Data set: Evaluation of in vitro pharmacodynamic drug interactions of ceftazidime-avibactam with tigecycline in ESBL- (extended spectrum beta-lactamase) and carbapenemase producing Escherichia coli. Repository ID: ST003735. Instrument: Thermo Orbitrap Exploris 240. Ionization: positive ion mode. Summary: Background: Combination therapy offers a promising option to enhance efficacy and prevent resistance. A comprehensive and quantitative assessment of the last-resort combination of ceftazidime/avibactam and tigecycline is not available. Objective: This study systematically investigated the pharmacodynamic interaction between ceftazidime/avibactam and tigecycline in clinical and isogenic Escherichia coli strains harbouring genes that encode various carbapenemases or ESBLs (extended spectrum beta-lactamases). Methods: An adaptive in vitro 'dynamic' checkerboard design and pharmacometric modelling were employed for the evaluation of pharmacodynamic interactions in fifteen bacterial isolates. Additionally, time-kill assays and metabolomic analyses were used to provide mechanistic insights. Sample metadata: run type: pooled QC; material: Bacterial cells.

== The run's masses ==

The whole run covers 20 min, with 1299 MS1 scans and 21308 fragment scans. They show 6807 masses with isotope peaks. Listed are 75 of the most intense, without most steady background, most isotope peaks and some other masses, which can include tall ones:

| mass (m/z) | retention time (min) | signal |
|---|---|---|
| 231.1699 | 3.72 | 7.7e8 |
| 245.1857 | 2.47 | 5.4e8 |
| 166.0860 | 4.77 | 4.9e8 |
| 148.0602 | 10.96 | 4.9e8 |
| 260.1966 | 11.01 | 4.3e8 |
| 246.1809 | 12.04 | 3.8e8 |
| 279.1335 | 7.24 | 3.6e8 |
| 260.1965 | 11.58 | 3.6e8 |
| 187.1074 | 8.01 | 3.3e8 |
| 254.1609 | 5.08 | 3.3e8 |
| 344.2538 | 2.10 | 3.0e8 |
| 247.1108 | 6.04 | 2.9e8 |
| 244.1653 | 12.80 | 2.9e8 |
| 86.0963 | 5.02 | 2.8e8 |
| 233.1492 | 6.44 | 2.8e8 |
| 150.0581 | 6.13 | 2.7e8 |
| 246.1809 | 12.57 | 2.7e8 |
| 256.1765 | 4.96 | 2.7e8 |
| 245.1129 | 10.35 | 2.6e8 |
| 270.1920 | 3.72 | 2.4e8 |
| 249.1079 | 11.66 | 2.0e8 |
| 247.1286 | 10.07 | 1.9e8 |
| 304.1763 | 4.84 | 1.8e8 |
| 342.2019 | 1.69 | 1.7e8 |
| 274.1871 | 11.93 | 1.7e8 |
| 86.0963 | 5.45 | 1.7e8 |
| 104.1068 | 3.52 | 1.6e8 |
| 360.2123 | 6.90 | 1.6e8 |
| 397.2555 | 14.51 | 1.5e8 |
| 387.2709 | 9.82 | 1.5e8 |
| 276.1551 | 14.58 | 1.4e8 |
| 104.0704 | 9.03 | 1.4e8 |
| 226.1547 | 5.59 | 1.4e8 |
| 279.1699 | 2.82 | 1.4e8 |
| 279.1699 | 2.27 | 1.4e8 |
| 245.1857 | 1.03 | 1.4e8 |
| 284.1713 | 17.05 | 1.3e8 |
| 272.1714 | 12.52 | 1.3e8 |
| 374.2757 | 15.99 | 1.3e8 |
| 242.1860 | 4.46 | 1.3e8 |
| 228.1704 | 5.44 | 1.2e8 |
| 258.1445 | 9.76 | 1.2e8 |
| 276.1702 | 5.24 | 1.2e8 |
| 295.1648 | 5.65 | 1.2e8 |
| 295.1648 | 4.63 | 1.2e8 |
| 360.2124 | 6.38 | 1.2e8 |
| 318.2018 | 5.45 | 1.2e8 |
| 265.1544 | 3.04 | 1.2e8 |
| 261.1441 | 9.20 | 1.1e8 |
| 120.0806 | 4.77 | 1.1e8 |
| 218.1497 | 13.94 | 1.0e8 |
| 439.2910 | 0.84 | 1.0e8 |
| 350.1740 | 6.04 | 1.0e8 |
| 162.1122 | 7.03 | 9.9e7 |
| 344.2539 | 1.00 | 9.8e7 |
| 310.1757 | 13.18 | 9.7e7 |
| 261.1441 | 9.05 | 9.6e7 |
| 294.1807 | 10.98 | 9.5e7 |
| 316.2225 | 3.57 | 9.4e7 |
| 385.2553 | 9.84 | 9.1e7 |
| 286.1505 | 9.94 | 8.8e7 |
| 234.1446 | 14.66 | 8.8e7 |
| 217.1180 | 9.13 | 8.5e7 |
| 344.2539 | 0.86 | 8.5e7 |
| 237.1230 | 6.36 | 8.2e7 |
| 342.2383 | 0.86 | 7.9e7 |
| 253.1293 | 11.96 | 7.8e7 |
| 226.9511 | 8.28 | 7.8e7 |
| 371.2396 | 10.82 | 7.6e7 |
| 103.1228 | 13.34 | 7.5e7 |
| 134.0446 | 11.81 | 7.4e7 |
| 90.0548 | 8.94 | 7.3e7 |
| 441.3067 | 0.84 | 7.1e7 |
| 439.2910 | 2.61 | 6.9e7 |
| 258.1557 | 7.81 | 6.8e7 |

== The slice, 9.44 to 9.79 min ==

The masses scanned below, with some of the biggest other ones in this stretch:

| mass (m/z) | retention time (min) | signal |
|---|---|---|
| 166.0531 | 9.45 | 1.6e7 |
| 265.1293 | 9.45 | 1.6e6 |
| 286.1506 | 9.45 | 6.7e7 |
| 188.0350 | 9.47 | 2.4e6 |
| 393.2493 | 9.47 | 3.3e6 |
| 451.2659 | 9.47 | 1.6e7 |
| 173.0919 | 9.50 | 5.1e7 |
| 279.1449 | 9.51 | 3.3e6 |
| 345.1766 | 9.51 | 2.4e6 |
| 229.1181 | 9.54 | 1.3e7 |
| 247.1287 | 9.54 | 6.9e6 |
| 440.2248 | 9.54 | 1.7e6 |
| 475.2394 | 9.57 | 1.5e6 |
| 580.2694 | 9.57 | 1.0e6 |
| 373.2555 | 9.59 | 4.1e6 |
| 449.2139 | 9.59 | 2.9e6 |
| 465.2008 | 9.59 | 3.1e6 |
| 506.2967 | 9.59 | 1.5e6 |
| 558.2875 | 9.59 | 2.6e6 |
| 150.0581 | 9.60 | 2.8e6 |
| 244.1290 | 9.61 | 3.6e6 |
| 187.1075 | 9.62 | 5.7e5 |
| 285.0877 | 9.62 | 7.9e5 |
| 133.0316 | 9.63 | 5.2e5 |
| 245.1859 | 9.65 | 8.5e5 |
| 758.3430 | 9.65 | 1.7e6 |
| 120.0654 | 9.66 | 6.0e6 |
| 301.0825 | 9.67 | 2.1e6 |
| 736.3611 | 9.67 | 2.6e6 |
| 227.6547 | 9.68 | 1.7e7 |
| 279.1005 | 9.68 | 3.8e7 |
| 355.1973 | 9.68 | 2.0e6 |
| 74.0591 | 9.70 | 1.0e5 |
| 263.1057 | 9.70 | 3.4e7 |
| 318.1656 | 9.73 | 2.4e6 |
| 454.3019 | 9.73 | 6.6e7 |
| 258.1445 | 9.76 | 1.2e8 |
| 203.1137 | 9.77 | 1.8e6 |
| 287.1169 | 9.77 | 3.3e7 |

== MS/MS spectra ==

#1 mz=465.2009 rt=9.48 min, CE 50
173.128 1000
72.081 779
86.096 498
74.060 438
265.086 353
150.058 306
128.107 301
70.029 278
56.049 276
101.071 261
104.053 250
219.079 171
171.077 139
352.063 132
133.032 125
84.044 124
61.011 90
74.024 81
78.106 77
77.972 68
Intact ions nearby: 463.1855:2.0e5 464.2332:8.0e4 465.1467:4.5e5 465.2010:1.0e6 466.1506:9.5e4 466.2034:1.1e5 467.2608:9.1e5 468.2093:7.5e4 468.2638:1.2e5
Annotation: C18H33N4O8S+; most likely C18H32N4O8S as [M+H]+. No structure assigned.
Assigned peaks:
- 265.086 C9H17N2O5S+
- 219.079 C8H15N2O3S+
- 173.128 C8H17N2O2+
- 171.077 C7H11N2O3+
- 150.058 C5H12NO2S+
- 133.032 C5H9O2S+
- 128.107 C7H14NO+
- 104.053 C4H10NS+
- 101.071 C4H9N2O+
- 86.096 C5H12N+
- 84.044 C4H6NO+
- 74.060 C3H8NO+
- 74.024 C2H4NO2+
- 72.081 C4H10N+
- 70.029 C3H4NO+
- 61.011 C2H5S+
- 56.049 C3H6N+
Structure candidates for C18H32N4O8S [M+H]+, most likely first:
- CSCCC(NC(=O)C(CC(=O)O)NC(=O)C(NC(=O)C(N)C(C)O)C(C)C)C(=O)O (in silico) 0.06
- CSCCC(NC(=O)CC(NC(=O)C(NC(=O)C(N)C(C)O)C(C)C)C(=O)O)C(=O)O (in silico) 0.05
- none of these 0.89

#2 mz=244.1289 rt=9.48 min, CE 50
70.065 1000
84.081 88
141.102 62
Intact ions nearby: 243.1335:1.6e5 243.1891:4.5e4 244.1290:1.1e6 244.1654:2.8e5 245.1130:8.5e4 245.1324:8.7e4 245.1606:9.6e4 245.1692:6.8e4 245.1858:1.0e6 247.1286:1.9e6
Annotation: The ion is C10H18N3O4+.
Assigned peaks:
- 141.102 C7H13N2O+
- 84.081 C5H10N+
- 70.065 C4H8N+

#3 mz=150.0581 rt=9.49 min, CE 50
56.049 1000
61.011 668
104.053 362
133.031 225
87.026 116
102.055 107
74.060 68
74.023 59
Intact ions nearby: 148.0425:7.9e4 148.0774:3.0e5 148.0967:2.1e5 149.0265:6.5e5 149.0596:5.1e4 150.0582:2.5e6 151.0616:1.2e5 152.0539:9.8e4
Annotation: Neutral formula C5H11NO2S ([M+H]+); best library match Methionine, SMILES OC(=O)C(N)CCSC.
Assigned peaks:
- 133.031 C5H9O2S+ (loss of NH3)
- 104.053 C4H10NS+ (loss of CH2O2)
- 102.055 C4H8NO2+ (loss of CH4S)
- 87.026 C4H7S+ (loss of CH5NO2)
- 74.060 C3H8NO+ (loss of C2H4OS)
- 74.023 C2H4NO2+ (loss of C3H8S)
- 61.011 C2H5S+ (loss of C3H7NO2)
- 56.049 C3H6N+ (loss of C2H6O2S)

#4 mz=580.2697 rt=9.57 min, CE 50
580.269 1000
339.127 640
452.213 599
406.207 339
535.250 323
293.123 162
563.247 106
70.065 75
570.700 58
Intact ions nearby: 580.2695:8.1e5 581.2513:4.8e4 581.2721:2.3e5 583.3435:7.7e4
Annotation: C23H39N7NaO9+; most likely C23H39N7O9 as [M+Na]+. No structure assigned. This ion alone may not settle the call.
Assigned peaks:
- 580.269 C23H39N7NaO9+ precursor
- 339.127 C12H20N4NaO6+
- 293.123 C12H21O8+
- 70.065 C4H8N+

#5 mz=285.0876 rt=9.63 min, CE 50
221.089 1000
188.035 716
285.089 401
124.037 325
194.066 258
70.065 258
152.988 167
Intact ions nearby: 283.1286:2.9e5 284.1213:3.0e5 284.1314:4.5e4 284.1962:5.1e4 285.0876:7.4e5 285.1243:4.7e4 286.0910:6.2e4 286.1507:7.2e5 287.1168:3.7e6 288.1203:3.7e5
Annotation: C10H18N2NaO4S+; most likely C10H18N2O4S as [M+Na]+. No structure assigned. This ion alone may not settle the call.
Assigned peaks:
- 285.089 C10H18N2NaO4S+ precursor
- 221.089 C9H14N2NaO3+ (loss of CH4OS)
- 188.035 C5H11NNaO3S+ (loss of C5H7NO)
- 124.037 C4H7NNaO2+
- 70.065 C4H8N+

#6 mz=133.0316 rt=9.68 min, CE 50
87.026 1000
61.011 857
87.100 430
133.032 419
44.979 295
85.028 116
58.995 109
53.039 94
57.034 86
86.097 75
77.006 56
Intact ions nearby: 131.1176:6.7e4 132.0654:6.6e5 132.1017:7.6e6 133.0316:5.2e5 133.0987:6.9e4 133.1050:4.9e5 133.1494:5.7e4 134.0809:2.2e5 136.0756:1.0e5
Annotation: C5H9O2S+; most likely C5H8O2S as [M+H]+. No structure assigned. The spectrum may be mixed.
Assigned peaks:
- 133.032 C5H9O2S+ precursor
- 87.026 C4H7S+ (loss of CH2O2)
- 85.028 C4H5O2+ (loss of CH4S)
- 77.006 C2H5OS+ (loss of C3H4O)
- 61.011 C2H5S+ (loss of C3H4O2)
- 58.995 C2H3S+ (loss of C3H6O2)
- 57.034 C3H5O+ (loss of C2H4OS)
- 53.039 C4H5+ (loss of CH4O2S)
- 44.979 CHS+ (loss of C4H8O2)
Structure candidates for C5H8O2S [M+H]+, most likely first:
- 3-methylsulfanyloxolan-2-one, CSC1CCOC1=O 0.19
- none of these 0.81

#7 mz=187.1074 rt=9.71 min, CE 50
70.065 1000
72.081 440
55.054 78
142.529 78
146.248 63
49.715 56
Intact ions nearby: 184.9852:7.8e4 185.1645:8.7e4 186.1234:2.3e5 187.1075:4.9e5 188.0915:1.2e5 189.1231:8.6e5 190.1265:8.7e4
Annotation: The ion is C8H15N2O3+. Class: Carboxylic acids and derivatives. Possibly formed in the source.
Assigned peaks:
- 72.081 C4H10N+
- 70.065 C4H8N+
- 55.054 C4H7+

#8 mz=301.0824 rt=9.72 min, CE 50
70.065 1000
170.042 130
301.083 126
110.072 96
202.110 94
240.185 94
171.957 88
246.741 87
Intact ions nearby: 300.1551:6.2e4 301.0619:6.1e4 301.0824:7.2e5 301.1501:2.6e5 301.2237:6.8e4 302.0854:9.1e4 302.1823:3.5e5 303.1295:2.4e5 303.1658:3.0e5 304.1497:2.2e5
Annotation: [M+Na]+ of C10H18N2O5S; a weak lead is Met-Glu, CSCCC(N)C(=O)NC(CCC(=O)O)C(=O)O or something close to it. Class: Carboxylic acids and derivatives. This ion alone may not settle the call.
Assigned peaks:
- 301.083 C10H18N2NaO5S+ precursor
- 170.042 C5H9NNaO4+
- 70.065 C4H8N+

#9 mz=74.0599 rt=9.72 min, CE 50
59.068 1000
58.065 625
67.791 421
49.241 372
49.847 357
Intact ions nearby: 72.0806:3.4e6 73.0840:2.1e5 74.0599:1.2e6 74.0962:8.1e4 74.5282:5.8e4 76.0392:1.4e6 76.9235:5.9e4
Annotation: The ion is C3H8NO+. This scan alone may not settle the call. Much of the strong signal is not assigned to this ion.

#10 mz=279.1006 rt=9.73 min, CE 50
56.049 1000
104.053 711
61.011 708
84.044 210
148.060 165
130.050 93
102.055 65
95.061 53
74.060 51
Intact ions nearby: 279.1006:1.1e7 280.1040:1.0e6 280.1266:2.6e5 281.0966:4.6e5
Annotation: Comes out with scan 8, and the two masses fit one molecule, C10H18N2O5S, as [M+Na]+ there and [M+H]+ here. [M+H]+ of C10H18N2O5S; a weak lead is Met-Glu, CSCCC(N)C(=O)NC(CCC(=O)O)C(=O)O or something close to it.
Assigned peaks:
- 148.060 C5H10NO4+
- 130.050 C5H8NO3+
- 104.053 C4H10NS+
- 102.055 C4H8NO2+
- 95.061 C5H7N2+
- 84.044 C4H6NO+
- 74.060 C3H8NO+
- 61.011 C2H5S+
- 56.049 C3H6N+

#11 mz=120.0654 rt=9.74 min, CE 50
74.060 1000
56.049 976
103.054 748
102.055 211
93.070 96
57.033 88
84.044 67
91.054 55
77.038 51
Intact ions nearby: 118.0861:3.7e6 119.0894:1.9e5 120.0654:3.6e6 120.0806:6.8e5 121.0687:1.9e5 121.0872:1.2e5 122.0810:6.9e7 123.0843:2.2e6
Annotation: Tentatively threonine, CC(O)C(N)C(=O)O (C4H9NO3, [M+H]+).
Assigned peaks:
- 102.055 C4H8NO2+ (loss of H2O)
- 84.044 C4H6NO+ (loss of 2 H2O)
- 74.060 C3H8NO+ (loss of CH2O2)
- 57.033 C3H5O+ (loss of CH5NO2)
- 56.049 C3H6N+ (loss of CH2O2 + H2O)
Structure candidates for C4H9NO3 [M+H]+, most likely first:
- threonine, CC(O)C(N)C(=O)O 0.59
- O=C(O)CNCCO 0.07
- none of these 0.34

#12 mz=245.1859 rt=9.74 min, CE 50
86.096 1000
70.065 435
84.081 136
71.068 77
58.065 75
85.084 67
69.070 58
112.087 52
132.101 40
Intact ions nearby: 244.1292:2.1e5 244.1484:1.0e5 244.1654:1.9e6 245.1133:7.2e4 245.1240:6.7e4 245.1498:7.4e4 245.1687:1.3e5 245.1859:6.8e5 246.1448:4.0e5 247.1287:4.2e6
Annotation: [M+H]+ of C12H24N2O3; a weak lead is H-Leu-Ile-OH, CCC(C)C(NC(=O)C(N)CC(C)C)C(=O)O or something close to it. Class: Carboxylic acids and derivatives.
Assigned peaks:
- 132.101 C6H14NO2+
- 86.096 C5H12N+
- 84.081 C5H10N+
- 70.065 C4H8N+
- 69.070 C5H9+
- 58.065 C3H8N+

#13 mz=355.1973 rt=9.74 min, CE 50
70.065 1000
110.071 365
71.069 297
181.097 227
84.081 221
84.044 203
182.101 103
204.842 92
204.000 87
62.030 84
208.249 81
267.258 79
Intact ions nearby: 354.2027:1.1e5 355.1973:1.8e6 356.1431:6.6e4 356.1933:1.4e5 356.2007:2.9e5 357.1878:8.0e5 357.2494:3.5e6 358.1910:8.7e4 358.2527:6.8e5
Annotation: C16H27N4O5+; most likely C16H26N4O5 as [M+H]+. No structure assigned.
Assigned peaks:
- 181.097 C9H13N2O2+
- 110.071 C5H8N3+
- 84.081 C5H10N+
- 84.044 C4H6NO+
- 70.065 C4H8N+

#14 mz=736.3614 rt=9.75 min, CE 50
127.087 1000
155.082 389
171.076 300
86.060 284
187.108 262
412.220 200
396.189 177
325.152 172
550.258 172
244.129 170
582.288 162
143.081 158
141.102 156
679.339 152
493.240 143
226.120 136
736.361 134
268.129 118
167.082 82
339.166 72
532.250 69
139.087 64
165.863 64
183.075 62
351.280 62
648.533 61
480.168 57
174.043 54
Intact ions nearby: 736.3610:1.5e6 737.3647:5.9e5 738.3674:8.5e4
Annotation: C32H50N9O11+; most likely C32H49N9O11 as [M+H]+. No structure assigned.
Assigned peaks:
- 736.361 C32H50N9O11+ precursor
- 679.339 C30H47N8O10+ (loss of C2H3NO)
- 582.288 C25H40N7O9+
- 550.258 C19H36N9O10+
- 480.168 C15H26N7O11+
- 396.189 C18H22N9O2+
- 351.280 C24H35N2+
- 325.152 C15H17N8O+
- 226.120 C12H18O4+•
- 187.108 C8H15N2O3+
- 183.075 C8H11N2O3+
- 171.076 C7H11N2O3+
- 167.082 C8H11N2O2+
- 155.082 C7H11N2O2+
- 143.081 C6H11N2O2+
- 141.102 C7H13N2O+
- 139.087 C7H11N2O+
- 127.087 C6H11N2O+
- 86.060 C4H8NO+
Structure candidates for C32H49N9O11 [M+H]+, most likely first:
- CC(NC(=O)C1CCCN1C(=O)CNC(=O)C(C)NC(=O)C1CCCN1C(=O)CNC(=O)C1CC(O)CN1C(=O)C1CCCN1C(=O)CN)C(=O)O (in silico) 0.16
- none of these 0.84

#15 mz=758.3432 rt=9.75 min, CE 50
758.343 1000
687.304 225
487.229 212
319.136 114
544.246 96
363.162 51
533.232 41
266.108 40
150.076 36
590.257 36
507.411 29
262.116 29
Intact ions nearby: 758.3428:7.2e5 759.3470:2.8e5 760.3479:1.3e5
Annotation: Appears at about the same time as scan 14, and together they fit one molecule, C32H49N9O11, as [M+H]+ there and [M+Na]+ here. That would make the ion C32H49N9NaO11+.

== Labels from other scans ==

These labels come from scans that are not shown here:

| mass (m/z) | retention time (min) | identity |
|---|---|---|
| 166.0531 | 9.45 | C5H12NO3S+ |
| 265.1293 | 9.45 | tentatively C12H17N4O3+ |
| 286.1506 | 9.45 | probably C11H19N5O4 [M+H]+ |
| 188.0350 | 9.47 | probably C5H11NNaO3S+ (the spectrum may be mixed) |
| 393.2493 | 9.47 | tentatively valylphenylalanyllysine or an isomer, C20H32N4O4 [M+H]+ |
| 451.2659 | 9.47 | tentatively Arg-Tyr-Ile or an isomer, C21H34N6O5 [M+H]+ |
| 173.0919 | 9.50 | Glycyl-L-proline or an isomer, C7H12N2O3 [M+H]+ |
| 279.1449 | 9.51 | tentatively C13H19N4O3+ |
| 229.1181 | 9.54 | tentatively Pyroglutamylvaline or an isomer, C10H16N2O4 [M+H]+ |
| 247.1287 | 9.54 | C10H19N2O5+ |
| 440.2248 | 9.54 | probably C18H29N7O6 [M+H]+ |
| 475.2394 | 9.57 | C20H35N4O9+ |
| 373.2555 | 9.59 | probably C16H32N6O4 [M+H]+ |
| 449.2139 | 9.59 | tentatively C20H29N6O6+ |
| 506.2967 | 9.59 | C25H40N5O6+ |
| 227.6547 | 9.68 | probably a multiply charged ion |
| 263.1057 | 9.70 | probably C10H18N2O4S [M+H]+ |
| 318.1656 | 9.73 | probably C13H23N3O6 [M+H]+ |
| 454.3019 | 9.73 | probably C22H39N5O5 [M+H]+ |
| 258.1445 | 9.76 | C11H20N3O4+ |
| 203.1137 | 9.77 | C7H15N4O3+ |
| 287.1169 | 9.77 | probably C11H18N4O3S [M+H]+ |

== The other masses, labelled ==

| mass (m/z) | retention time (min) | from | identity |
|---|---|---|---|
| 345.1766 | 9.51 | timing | probably [2M+H]+ of the molecule that gives 173.0919 (Glycyl-L-proline or an isomer) |
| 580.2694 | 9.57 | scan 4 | probably C23H39N7O9 [M+Na]+ |
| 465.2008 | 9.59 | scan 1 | probably C18H32N4O8S [M+H]+ |
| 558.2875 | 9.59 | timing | probably [M+H]+ of the molecule that gives 580.2694 (C23H39N7O9) |
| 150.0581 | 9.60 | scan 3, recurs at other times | putatively Methionine, C5H11NO2S [M+H]+ (perhaps background, or a peak's tail) |
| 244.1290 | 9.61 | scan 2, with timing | C10H18N3O4+, probably an in-source fragment of the molecule that gives 736.3611 (C32H49N9O11) |
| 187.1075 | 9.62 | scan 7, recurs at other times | C8H15N2O3+ (perhaps background, or a peak's tail) |
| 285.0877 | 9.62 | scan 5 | probably C10H18N2O4S [M+Na]+ |
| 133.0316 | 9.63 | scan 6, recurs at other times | probably C5H8O2S [M+H]+ (the spectrum may be mixed) (perhaps background, or a peak's tail) |
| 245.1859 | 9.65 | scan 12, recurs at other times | tentatively H-Leu-Ile-OH or an isomer, C12H24N2O3 [M+H]+ (perhaps background, or a peak's tail) |
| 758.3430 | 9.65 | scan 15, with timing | probably [M+Na]+ of the molecule that gives 736.3611 (C32H49N9O11) |
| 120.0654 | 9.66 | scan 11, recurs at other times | tentatively threonine, C4H9NO3 [M+H]+ (perhaps background, or a peak's tail) |
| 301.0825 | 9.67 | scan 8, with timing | probably [M+Na]+ of the molecule that gives 279.1005 (tentatively Met-Glu or an isomer) |
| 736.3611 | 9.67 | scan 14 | probably C32H49N9O11 [M+H]+ |
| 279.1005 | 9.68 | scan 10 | tentatively Met-Glu or an isomer, C10H18N2O5S [M+H]+ |
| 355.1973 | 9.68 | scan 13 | probably C16H26N4O5 [M+H]+ |
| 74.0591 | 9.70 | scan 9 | probably C3H8NO+ (the spectrum may be mixed) |

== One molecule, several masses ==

- At 9.50 min, 2 masses probably come from one molecule, Glycyl-L-proline or an isomer (C7H12N2O3): 173.0919 [M+H]+ and 345.1766 [2M+H]+.
- At 9.57 min, 2 masses probably come from one molecule, C23H39N7O9: 580.2694 [M+Na]+ and 558.2875 [M+H]+.
- At 9.67 min, 3 masses probably come from one molecule, C32H49N9O11: 736.3611 [M+H]+, 758.3430 [M+Na]+ and 244.1290 fragment.
- At 9.68 min, 2 masses probably come from one molecule, tentatively Met-Glu or an isomer (C10H18N2O5S): 279.1005 [M+H]+ and 301.0825 [M+Na]+.